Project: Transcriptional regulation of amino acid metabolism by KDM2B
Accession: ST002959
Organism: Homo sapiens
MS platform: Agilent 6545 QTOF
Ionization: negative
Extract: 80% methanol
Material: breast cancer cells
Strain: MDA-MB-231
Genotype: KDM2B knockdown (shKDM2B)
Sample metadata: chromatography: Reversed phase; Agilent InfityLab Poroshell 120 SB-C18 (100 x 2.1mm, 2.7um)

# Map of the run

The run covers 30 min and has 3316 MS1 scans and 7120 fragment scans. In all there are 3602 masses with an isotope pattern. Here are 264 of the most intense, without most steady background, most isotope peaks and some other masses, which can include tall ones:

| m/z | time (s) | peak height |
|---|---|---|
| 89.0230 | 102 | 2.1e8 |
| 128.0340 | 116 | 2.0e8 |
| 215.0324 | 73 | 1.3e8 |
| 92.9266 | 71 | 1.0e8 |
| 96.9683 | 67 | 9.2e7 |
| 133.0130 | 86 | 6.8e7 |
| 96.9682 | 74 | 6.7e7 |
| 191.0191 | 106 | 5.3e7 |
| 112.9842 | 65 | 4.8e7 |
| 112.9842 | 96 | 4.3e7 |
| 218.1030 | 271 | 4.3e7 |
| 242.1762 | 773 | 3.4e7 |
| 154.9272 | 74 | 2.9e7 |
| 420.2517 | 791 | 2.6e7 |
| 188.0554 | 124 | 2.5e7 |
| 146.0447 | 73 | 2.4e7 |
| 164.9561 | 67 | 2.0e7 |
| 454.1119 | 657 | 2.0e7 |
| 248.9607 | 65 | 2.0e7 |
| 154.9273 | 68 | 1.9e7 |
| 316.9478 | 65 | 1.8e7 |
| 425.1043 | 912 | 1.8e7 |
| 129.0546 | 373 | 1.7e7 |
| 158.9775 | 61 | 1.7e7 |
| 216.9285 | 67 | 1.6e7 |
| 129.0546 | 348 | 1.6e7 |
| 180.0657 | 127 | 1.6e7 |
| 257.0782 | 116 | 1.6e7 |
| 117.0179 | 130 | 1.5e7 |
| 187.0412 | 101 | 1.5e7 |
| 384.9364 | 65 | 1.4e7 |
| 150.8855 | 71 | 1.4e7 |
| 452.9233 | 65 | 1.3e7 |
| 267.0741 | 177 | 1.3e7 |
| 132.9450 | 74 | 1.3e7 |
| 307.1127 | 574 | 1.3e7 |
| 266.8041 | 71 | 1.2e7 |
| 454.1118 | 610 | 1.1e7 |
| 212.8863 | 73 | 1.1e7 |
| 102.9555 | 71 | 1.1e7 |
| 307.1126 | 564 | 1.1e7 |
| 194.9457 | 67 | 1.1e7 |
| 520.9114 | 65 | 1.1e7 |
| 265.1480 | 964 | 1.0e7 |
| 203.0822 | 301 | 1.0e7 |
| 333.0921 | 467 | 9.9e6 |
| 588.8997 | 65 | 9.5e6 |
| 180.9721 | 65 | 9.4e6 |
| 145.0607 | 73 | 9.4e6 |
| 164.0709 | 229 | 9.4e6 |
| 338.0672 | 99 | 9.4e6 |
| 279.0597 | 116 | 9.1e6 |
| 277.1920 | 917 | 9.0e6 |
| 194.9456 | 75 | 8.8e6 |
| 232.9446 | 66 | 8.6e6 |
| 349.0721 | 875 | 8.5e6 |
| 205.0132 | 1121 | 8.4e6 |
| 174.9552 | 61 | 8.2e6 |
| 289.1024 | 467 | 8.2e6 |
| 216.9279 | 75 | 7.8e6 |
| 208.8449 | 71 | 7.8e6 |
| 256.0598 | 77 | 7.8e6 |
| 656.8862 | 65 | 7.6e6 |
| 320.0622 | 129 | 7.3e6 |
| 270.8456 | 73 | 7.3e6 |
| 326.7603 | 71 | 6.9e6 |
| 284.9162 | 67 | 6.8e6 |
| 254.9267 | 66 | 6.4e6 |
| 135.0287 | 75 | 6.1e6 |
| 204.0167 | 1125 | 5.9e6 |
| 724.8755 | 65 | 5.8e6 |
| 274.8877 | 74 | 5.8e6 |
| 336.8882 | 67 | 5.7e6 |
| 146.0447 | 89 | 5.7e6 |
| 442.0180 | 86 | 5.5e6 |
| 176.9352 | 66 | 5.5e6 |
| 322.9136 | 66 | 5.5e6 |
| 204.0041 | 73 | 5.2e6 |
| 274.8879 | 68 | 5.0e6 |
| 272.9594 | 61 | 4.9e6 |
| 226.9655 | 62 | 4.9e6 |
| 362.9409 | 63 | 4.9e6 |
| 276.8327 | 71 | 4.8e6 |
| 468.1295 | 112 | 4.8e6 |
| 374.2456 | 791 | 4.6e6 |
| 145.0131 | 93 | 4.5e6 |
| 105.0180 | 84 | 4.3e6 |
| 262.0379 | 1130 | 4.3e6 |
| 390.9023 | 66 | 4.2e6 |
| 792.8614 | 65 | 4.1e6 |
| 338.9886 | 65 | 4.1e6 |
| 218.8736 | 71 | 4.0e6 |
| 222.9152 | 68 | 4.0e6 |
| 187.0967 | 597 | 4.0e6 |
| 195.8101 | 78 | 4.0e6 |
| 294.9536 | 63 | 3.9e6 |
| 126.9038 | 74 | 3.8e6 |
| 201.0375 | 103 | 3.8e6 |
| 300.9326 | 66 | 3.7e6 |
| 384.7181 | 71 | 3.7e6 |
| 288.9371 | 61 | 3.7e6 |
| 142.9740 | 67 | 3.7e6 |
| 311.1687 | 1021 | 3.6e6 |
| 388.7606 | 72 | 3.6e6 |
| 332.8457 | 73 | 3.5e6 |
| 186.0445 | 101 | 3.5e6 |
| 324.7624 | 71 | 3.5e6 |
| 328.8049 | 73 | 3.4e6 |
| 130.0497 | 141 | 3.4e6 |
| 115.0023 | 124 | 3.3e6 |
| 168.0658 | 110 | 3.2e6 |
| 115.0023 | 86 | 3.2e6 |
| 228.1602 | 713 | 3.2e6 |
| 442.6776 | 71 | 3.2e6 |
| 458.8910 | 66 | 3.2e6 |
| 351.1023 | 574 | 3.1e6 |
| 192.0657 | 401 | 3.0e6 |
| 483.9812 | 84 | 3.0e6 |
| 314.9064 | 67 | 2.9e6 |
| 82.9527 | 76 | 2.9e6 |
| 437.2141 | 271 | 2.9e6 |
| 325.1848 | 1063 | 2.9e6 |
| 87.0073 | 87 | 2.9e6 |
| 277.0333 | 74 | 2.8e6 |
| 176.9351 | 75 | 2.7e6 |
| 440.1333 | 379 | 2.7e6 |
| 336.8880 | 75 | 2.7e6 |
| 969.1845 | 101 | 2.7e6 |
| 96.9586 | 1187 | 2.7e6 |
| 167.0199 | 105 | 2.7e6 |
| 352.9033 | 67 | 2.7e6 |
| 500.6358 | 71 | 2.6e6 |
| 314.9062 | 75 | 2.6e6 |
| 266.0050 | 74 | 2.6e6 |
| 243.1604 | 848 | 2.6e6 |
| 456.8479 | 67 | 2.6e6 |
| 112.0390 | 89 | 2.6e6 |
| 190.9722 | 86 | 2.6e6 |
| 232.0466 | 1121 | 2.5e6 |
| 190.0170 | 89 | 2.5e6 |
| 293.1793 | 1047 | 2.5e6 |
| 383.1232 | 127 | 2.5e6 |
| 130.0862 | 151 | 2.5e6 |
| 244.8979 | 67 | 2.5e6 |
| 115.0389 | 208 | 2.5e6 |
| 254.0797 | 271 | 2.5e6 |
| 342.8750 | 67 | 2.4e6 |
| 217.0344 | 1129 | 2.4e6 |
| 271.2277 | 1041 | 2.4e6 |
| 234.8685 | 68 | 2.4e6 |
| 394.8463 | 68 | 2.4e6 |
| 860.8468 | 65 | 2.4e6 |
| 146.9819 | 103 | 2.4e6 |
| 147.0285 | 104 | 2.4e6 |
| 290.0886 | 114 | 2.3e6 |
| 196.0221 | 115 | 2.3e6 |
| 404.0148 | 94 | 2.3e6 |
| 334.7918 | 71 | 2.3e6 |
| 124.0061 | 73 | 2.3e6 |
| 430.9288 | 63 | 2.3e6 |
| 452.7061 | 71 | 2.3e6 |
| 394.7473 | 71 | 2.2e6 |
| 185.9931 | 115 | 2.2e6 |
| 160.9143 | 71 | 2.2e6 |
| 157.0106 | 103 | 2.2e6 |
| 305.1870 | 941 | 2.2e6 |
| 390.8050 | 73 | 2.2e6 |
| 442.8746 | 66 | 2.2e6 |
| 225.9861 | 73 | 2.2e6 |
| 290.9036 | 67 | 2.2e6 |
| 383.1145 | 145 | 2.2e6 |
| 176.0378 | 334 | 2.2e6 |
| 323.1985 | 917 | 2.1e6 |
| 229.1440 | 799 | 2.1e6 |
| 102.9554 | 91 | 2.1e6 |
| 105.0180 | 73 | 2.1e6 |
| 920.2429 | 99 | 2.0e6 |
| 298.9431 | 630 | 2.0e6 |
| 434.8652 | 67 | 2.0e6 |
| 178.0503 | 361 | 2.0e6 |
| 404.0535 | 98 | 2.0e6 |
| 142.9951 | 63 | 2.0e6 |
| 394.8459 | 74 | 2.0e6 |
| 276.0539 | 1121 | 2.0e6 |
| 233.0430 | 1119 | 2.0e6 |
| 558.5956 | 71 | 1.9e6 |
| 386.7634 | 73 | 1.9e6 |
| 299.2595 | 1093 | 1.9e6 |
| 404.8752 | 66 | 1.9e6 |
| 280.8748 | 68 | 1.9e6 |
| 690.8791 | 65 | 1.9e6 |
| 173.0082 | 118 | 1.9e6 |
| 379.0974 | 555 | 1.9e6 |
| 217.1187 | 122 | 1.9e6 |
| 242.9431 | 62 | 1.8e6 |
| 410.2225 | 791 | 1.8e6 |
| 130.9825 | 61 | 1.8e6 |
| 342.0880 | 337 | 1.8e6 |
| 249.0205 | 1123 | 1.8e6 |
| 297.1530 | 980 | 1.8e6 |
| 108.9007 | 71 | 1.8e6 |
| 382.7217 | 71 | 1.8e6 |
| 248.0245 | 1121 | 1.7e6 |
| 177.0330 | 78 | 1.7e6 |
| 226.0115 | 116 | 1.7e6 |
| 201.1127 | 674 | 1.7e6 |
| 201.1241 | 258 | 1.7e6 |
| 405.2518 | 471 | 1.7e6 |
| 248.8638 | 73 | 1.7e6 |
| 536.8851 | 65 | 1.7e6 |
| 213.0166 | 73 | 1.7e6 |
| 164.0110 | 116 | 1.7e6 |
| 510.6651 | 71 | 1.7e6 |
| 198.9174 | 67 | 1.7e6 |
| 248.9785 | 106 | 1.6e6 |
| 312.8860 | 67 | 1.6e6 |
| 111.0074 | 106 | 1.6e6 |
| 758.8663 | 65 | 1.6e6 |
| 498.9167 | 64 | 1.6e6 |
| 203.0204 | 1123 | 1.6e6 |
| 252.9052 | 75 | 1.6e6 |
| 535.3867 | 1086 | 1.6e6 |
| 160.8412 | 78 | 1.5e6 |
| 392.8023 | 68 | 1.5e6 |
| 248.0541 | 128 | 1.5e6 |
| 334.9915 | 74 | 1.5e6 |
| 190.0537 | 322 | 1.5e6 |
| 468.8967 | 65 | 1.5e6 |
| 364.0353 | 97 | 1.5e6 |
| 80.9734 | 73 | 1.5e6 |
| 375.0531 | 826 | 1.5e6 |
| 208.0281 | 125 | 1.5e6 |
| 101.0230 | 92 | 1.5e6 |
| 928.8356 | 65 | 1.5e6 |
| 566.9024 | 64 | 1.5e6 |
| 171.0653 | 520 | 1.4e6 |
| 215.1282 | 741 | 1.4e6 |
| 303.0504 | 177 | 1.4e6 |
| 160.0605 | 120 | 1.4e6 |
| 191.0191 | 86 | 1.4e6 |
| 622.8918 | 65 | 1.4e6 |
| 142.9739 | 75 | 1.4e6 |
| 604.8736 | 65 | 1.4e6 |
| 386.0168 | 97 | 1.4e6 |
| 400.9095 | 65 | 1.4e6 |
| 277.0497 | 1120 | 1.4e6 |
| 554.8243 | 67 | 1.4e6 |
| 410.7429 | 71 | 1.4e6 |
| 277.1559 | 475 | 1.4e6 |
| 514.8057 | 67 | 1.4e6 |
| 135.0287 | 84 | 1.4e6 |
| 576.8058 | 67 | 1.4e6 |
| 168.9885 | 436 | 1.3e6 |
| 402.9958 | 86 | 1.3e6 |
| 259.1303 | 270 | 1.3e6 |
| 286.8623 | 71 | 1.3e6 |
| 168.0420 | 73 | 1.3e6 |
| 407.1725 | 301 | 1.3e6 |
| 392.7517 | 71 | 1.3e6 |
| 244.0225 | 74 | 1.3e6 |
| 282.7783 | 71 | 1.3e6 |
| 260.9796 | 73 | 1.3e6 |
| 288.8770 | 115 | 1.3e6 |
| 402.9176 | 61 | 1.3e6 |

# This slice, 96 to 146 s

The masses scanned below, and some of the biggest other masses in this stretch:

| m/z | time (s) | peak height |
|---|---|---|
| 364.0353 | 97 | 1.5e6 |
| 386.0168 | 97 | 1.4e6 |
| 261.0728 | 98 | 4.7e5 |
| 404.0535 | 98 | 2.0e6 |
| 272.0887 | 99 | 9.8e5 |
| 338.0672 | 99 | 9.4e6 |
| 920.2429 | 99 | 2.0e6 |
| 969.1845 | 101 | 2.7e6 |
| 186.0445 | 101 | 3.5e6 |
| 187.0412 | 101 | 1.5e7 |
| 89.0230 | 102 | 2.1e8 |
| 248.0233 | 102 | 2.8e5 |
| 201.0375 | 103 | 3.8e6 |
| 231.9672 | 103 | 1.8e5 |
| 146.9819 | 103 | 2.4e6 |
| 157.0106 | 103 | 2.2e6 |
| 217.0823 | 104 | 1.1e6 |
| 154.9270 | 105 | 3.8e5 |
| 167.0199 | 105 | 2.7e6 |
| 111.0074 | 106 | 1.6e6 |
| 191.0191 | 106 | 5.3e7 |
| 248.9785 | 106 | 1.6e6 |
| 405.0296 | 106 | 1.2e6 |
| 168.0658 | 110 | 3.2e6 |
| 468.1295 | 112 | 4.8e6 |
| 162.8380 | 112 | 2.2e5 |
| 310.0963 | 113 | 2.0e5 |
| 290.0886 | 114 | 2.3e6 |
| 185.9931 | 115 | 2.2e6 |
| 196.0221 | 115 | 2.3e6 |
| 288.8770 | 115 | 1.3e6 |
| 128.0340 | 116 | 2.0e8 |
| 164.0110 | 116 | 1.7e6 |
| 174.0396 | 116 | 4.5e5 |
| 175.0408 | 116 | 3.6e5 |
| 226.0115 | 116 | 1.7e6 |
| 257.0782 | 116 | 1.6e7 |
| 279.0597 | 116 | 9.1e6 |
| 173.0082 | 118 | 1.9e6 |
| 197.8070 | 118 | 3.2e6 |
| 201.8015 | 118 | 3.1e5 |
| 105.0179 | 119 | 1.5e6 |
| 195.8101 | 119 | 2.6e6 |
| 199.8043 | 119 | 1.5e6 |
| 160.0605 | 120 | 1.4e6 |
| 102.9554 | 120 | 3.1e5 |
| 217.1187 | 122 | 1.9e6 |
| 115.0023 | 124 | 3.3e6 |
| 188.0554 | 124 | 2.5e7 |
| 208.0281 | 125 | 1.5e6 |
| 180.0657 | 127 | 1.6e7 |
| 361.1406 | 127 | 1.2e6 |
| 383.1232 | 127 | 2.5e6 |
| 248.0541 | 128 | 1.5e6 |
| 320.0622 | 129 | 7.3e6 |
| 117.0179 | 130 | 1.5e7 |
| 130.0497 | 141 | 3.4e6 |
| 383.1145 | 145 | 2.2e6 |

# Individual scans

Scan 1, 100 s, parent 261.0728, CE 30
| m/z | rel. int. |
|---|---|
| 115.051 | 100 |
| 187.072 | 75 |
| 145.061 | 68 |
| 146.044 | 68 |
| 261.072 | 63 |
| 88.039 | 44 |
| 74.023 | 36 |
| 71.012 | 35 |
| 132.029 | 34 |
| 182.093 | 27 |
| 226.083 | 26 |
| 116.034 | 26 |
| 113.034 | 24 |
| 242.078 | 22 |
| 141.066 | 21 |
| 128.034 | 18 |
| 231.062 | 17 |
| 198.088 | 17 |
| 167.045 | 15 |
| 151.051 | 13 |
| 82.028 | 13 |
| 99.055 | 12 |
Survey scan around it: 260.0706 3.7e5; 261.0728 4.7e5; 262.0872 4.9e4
Likely formula C9H14N2O7 ([M-H]-, ion C9H13N2O7-). Confidence 0.89. Class: Carboxylic acids and derivatives.
Annotated peaks:
74.023: C2H4NO2-
88.039: C3H6NO2-
113.034: C4H5N2O2-
115.051: C4H7N2O2-
116.034: C4H6NO3-
128.034: C5H6NO3-
132.029: C4H6NO4-
141.066: C6H9N2O2-
145.061: C5H9N2O3-
146.044: C5H8NO4-
151.051: C7H7N2O2-
167.045: C7H7N2O3- loss of C2H6O4
187.072: C7H11N2O4- loss of C2H2O3
231.062: C8H11N2O6- loss of CH2O
261.072: precursor

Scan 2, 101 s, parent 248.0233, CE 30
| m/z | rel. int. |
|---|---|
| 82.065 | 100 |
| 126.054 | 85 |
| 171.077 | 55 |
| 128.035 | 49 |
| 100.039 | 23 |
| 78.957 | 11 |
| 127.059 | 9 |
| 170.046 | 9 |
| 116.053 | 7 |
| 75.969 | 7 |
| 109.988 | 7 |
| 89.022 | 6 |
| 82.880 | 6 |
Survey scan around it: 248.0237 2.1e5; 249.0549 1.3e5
No annotation.

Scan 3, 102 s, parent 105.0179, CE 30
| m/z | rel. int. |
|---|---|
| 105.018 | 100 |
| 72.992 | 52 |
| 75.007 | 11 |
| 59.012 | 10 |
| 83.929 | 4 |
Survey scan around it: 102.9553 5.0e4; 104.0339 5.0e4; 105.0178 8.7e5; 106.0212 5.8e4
Ion formula probably C3H5O4-. Confidence 0.85.
Annotated peaks:
59.012: C2H3O2- loss of CH2O2
72.992: C2HO3- loss of CH4O
75.007: C2H3O3- loss of CH2O
105.018: precursor

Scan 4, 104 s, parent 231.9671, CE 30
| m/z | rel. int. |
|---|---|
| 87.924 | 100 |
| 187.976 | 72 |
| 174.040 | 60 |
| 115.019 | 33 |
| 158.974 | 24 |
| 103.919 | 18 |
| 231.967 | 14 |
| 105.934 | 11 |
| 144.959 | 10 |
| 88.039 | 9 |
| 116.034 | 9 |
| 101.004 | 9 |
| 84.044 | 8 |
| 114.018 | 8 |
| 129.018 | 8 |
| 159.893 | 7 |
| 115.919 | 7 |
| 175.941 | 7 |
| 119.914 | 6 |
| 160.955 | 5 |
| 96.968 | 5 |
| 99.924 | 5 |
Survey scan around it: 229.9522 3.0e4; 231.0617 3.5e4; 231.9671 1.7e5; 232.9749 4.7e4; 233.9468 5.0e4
Likely inorganic or metal-containing ion. Confidence 0.65.

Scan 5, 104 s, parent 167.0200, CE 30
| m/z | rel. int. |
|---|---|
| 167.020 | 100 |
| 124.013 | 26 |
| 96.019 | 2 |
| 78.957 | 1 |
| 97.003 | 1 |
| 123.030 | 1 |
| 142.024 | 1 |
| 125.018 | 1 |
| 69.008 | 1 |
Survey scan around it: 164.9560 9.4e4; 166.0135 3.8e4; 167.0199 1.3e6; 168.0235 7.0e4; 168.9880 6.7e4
Uric acid, C5H4N4O3, [M-H]-, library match (level 2). SMILES O=c1[nH]c(=O)c2[nH]c(=O)[nH]c2[nH]1. Class: Organoheterocyclic compounds > Imidazopyrimidines.
Annotated peaks:
96.019: C3H2N3O- loss of C2HNO2
97.003: C3HN2O2- loss of C2H2N2O
123.030: C4H3N4O- loss of CO2
124.013: C4H2N3O2- loss of HNCO
167.020: precursor

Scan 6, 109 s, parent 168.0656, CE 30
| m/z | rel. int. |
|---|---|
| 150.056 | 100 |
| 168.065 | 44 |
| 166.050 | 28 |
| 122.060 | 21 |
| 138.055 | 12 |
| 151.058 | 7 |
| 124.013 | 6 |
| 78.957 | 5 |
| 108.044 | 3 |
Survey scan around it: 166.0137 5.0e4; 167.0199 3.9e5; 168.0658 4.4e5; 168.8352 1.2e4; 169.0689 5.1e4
Putatively pyridoxine (C8H11NO3, [M-H]-): Cc1ncc(CO)c(CO)c1O. Class: Pyridines and derivatives.
Annotated peaks:
108.044: C6H6NO- loss of C2H4O2
122.060: C7H8NO- loss of CH2O2
138.055: C7H8NO2- loss of CH2O
150.056: C8H8NO2- loss of H2O
168.065: precursor

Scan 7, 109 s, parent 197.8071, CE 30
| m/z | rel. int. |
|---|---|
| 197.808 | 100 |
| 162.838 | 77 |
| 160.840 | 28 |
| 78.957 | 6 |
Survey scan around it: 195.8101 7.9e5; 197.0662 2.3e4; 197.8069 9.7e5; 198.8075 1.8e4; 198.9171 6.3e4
Likely inorganic or metal-containing ion. This scan alone may not settle the call. Confidence 0.78.

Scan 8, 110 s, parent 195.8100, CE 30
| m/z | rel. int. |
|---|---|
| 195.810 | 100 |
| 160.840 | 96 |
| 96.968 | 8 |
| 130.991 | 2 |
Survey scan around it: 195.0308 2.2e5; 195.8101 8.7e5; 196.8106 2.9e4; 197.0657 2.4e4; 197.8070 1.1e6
Likely inorganic or metal-containing ion. Confidence 0.80.

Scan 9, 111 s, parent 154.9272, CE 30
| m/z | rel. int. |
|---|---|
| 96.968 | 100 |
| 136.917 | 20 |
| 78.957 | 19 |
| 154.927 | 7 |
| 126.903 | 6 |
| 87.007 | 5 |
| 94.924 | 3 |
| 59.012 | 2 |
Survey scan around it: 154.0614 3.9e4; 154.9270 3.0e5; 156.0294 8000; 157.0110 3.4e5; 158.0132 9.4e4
Likely inorganic or metal-containing ion. Confidence 0.80.

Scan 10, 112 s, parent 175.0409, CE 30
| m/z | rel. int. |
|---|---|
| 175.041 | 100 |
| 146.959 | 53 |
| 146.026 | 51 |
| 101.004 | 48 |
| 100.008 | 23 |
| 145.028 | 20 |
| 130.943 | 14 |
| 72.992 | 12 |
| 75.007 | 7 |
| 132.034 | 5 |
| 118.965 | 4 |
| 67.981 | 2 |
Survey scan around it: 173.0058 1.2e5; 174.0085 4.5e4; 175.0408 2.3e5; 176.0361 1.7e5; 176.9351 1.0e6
Precursor loses CH2O to 145.028, C2H5NO2 to 100.008.

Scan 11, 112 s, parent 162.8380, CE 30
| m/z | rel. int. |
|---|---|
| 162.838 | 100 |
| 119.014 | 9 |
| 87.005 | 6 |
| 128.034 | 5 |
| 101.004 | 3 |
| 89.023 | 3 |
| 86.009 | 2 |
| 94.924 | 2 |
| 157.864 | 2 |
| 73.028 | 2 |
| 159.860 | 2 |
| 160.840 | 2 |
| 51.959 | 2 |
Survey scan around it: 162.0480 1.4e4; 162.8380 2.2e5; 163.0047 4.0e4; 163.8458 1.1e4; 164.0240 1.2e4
Unknown.

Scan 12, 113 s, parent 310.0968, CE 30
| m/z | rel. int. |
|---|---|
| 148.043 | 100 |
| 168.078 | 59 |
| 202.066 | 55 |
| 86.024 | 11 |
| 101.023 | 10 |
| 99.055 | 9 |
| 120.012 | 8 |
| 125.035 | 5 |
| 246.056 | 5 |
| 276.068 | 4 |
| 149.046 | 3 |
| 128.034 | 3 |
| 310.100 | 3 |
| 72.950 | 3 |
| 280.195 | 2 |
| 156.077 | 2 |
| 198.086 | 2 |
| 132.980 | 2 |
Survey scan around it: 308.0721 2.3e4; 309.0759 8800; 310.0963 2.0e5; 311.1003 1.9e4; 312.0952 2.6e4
Likely formula C11H21NO7S ([M-H]-, ion C11H20NO7S-). This scan alone may not settle the call. Confidence 0.90.
Annotated peaks:
86.024: C3H4NO2-
101.023: C4H5O3-
120.012: C3H6NO2S-
148.043: C5H10NO2S-
168.078: C9H12O3-•

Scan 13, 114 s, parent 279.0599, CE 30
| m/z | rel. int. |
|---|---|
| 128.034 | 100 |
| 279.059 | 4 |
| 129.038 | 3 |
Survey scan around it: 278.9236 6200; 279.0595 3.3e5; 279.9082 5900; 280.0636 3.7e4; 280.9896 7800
The ion is C10H12N2NaO6-. This ion alone may not settle the call. Confidence 0.97.
Annotated peaks:
128.034: C5H6NO3-
279.059: precursor

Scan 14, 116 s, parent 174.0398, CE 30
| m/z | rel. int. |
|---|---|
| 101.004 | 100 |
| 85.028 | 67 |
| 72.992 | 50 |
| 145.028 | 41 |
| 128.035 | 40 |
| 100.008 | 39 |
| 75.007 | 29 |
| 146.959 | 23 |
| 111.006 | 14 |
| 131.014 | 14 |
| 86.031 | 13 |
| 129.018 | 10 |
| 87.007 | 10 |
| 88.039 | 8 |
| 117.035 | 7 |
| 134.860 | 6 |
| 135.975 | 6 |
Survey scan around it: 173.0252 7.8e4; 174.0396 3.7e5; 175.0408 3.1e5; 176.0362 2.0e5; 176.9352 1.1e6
Precursor loses CH3NO to 129.018.

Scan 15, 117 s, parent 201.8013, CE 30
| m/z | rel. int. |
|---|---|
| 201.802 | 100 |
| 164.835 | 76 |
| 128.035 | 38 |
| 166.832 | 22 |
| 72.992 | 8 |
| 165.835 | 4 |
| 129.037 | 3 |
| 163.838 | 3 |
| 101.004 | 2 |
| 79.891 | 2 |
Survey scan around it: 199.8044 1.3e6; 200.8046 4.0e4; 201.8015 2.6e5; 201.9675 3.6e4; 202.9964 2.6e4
Unassigned.

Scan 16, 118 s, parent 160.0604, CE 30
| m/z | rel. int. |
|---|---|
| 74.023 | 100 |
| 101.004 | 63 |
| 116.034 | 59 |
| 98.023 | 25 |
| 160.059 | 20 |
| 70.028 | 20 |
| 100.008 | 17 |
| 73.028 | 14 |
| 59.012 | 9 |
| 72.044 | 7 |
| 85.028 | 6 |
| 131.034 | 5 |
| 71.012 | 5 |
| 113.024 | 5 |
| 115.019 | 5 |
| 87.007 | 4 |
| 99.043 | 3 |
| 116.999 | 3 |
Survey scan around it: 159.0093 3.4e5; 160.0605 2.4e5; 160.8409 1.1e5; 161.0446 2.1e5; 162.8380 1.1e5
Likely formula C6H11NO4 ([M-H]-, ion C6H10NO4-). Confidence 0.89. Class: Carboxylic acids and derivatives.
Candidates for C6H11NO4 [M-H]-, with the chance of each:
N-acetyl-threonine, CC(=O)NC(C(=O)O)C(C)O: 0.21
other: 0.79
Annotated peaks:
59.012: C2H3O2-
73.028: C3H5O2- loss of C3H5NO2
74.023: C2H4NO2- loss of C4H6O2
85.028: C4H5O2- loss of C2H5NO2
113.024: C5H5O3- loss of CH5NO
116.034: C4H6NO3- loss of C2H4O
131.034: C5H7O4- loss of CH3N
160.059: precursor

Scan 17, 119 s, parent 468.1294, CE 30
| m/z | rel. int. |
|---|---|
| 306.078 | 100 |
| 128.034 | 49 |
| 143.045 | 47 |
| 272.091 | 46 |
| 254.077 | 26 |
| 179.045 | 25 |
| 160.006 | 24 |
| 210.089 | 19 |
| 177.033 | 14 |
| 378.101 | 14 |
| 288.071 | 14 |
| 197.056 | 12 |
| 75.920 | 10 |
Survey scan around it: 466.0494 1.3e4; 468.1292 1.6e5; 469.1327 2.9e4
Likely formula C16H27N3O11S ([M-H]-, ion C16H26N3O11S-). Confidence 0.85. Class: Carboxylic acids and derivatives.
Annotated peaks:
128.034: C5H6NO3-
143.045: C5H7N2O3-
160.006: C5H6NO3S-
179.045: C8H7N2O3-
197.056: C8H9N2O4-
210.089: C6H16N3O3S-
288.071: C11H14NO8-
378.101: C14H20NO11- loss of C2H6N2S

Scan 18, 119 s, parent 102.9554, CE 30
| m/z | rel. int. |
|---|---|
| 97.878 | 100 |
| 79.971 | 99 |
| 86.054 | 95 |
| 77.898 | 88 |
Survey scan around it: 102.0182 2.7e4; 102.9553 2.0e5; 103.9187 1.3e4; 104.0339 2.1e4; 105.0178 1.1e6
Likely inorganic or metal-containing ion. Confidence 0.65.

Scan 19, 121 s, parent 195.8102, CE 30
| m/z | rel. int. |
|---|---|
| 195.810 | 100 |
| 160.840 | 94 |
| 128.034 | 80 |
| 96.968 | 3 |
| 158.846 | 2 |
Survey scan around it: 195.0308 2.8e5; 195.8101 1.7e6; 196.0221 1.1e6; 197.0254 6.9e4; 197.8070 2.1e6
Likely inorganic or metal-containing ion. Confidence 0.80.

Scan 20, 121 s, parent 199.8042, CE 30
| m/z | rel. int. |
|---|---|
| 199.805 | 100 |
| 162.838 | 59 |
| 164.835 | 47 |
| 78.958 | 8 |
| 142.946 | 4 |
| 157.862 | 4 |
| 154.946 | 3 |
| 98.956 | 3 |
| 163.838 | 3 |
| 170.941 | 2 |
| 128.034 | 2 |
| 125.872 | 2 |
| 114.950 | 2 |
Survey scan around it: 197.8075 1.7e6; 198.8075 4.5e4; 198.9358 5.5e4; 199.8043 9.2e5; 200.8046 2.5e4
Likely inorganic or metal-containing ion. Confidence 0.80.

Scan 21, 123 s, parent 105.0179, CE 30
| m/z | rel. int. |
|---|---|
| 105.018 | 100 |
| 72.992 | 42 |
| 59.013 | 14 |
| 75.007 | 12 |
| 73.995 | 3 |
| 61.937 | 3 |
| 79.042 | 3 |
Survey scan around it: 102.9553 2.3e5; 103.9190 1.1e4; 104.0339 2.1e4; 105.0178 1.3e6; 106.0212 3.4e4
Ion formula probably C3H5O4-. Confidence 0.85.
Annotated peaks:
59.013: C2H3O2- loss of CH2O2
72.992: C2HO3- loss of CH4O
75.007: C2H3O3- loss of CH2O
105.018: precursor

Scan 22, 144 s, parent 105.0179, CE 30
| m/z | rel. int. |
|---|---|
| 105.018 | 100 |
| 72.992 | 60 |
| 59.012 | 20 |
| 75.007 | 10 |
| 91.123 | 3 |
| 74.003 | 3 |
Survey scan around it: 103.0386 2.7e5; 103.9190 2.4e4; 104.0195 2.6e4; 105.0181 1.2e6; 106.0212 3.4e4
Precursor loses CH2O to 75.007, CH4O to 72.992, CH2O2 to 59.012.

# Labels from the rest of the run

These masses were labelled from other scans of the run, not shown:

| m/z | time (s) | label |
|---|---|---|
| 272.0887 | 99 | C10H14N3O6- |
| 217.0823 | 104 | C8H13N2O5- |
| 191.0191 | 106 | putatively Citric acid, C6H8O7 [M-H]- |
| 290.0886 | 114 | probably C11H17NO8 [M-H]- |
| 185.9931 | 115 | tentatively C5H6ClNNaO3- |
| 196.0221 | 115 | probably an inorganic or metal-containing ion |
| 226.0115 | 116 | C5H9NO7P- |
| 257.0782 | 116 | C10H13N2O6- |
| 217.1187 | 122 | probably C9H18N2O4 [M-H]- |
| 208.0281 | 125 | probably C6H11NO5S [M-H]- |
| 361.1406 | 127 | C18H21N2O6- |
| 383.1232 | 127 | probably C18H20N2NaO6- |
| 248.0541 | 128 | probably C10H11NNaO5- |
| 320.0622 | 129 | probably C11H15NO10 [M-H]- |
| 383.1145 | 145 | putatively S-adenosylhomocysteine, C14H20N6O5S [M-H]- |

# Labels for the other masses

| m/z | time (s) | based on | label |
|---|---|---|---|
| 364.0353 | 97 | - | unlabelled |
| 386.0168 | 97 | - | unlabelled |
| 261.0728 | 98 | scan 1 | probably C9H14N2O7 [M-H]- |
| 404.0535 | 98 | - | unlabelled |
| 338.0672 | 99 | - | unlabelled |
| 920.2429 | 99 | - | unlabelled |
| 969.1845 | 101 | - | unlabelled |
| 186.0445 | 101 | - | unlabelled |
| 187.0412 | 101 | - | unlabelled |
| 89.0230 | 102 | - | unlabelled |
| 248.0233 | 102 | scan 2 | unlabelled |
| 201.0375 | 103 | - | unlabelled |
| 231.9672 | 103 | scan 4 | probably an inorganic or metal-containing ion |
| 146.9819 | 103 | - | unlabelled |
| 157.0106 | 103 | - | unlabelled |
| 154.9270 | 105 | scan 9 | probably an inorganic or metal-containing ion |
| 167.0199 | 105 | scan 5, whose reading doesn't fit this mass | unlabelled |
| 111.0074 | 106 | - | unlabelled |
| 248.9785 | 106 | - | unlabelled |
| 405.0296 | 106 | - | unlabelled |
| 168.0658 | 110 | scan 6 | putatively pyridoxine, C8H11NO3 [M-H]- |
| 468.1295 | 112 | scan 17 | probably C16H27N3O11S [M-H]- |
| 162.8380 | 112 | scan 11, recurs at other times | unlabelled (perhaps background, or a peak's tail) |
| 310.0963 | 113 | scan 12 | probably C11H21NO7S [M-H]- |
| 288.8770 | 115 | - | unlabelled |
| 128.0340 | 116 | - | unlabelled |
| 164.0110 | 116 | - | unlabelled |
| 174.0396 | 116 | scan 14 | unlabelled |
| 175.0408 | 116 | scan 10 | unlabelled |
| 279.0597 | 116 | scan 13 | probably C10H12N2NaO6- |
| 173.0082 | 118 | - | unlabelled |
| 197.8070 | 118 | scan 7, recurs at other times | probably an inorganic or metal-containing ion (perhaps background, or a peak's tail) |
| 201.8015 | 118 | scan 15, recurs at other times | unlabelled (perhaps background, or a peak's tail) |
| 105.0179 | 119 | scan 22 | unlabelled |
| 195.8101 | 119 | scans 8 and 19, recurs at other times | probably an inorganic or metal-containing ion (perhaps background, or a peak's tail) |
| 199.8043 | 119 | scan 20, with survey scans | probably an isotope peak of 197.8070 |
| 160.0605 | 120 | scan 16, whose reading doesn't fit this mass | unlabelled |
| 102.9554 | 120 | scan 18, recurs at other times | probably an inorganic or metal-containing ion (perhaps background, or a peak's tail) |
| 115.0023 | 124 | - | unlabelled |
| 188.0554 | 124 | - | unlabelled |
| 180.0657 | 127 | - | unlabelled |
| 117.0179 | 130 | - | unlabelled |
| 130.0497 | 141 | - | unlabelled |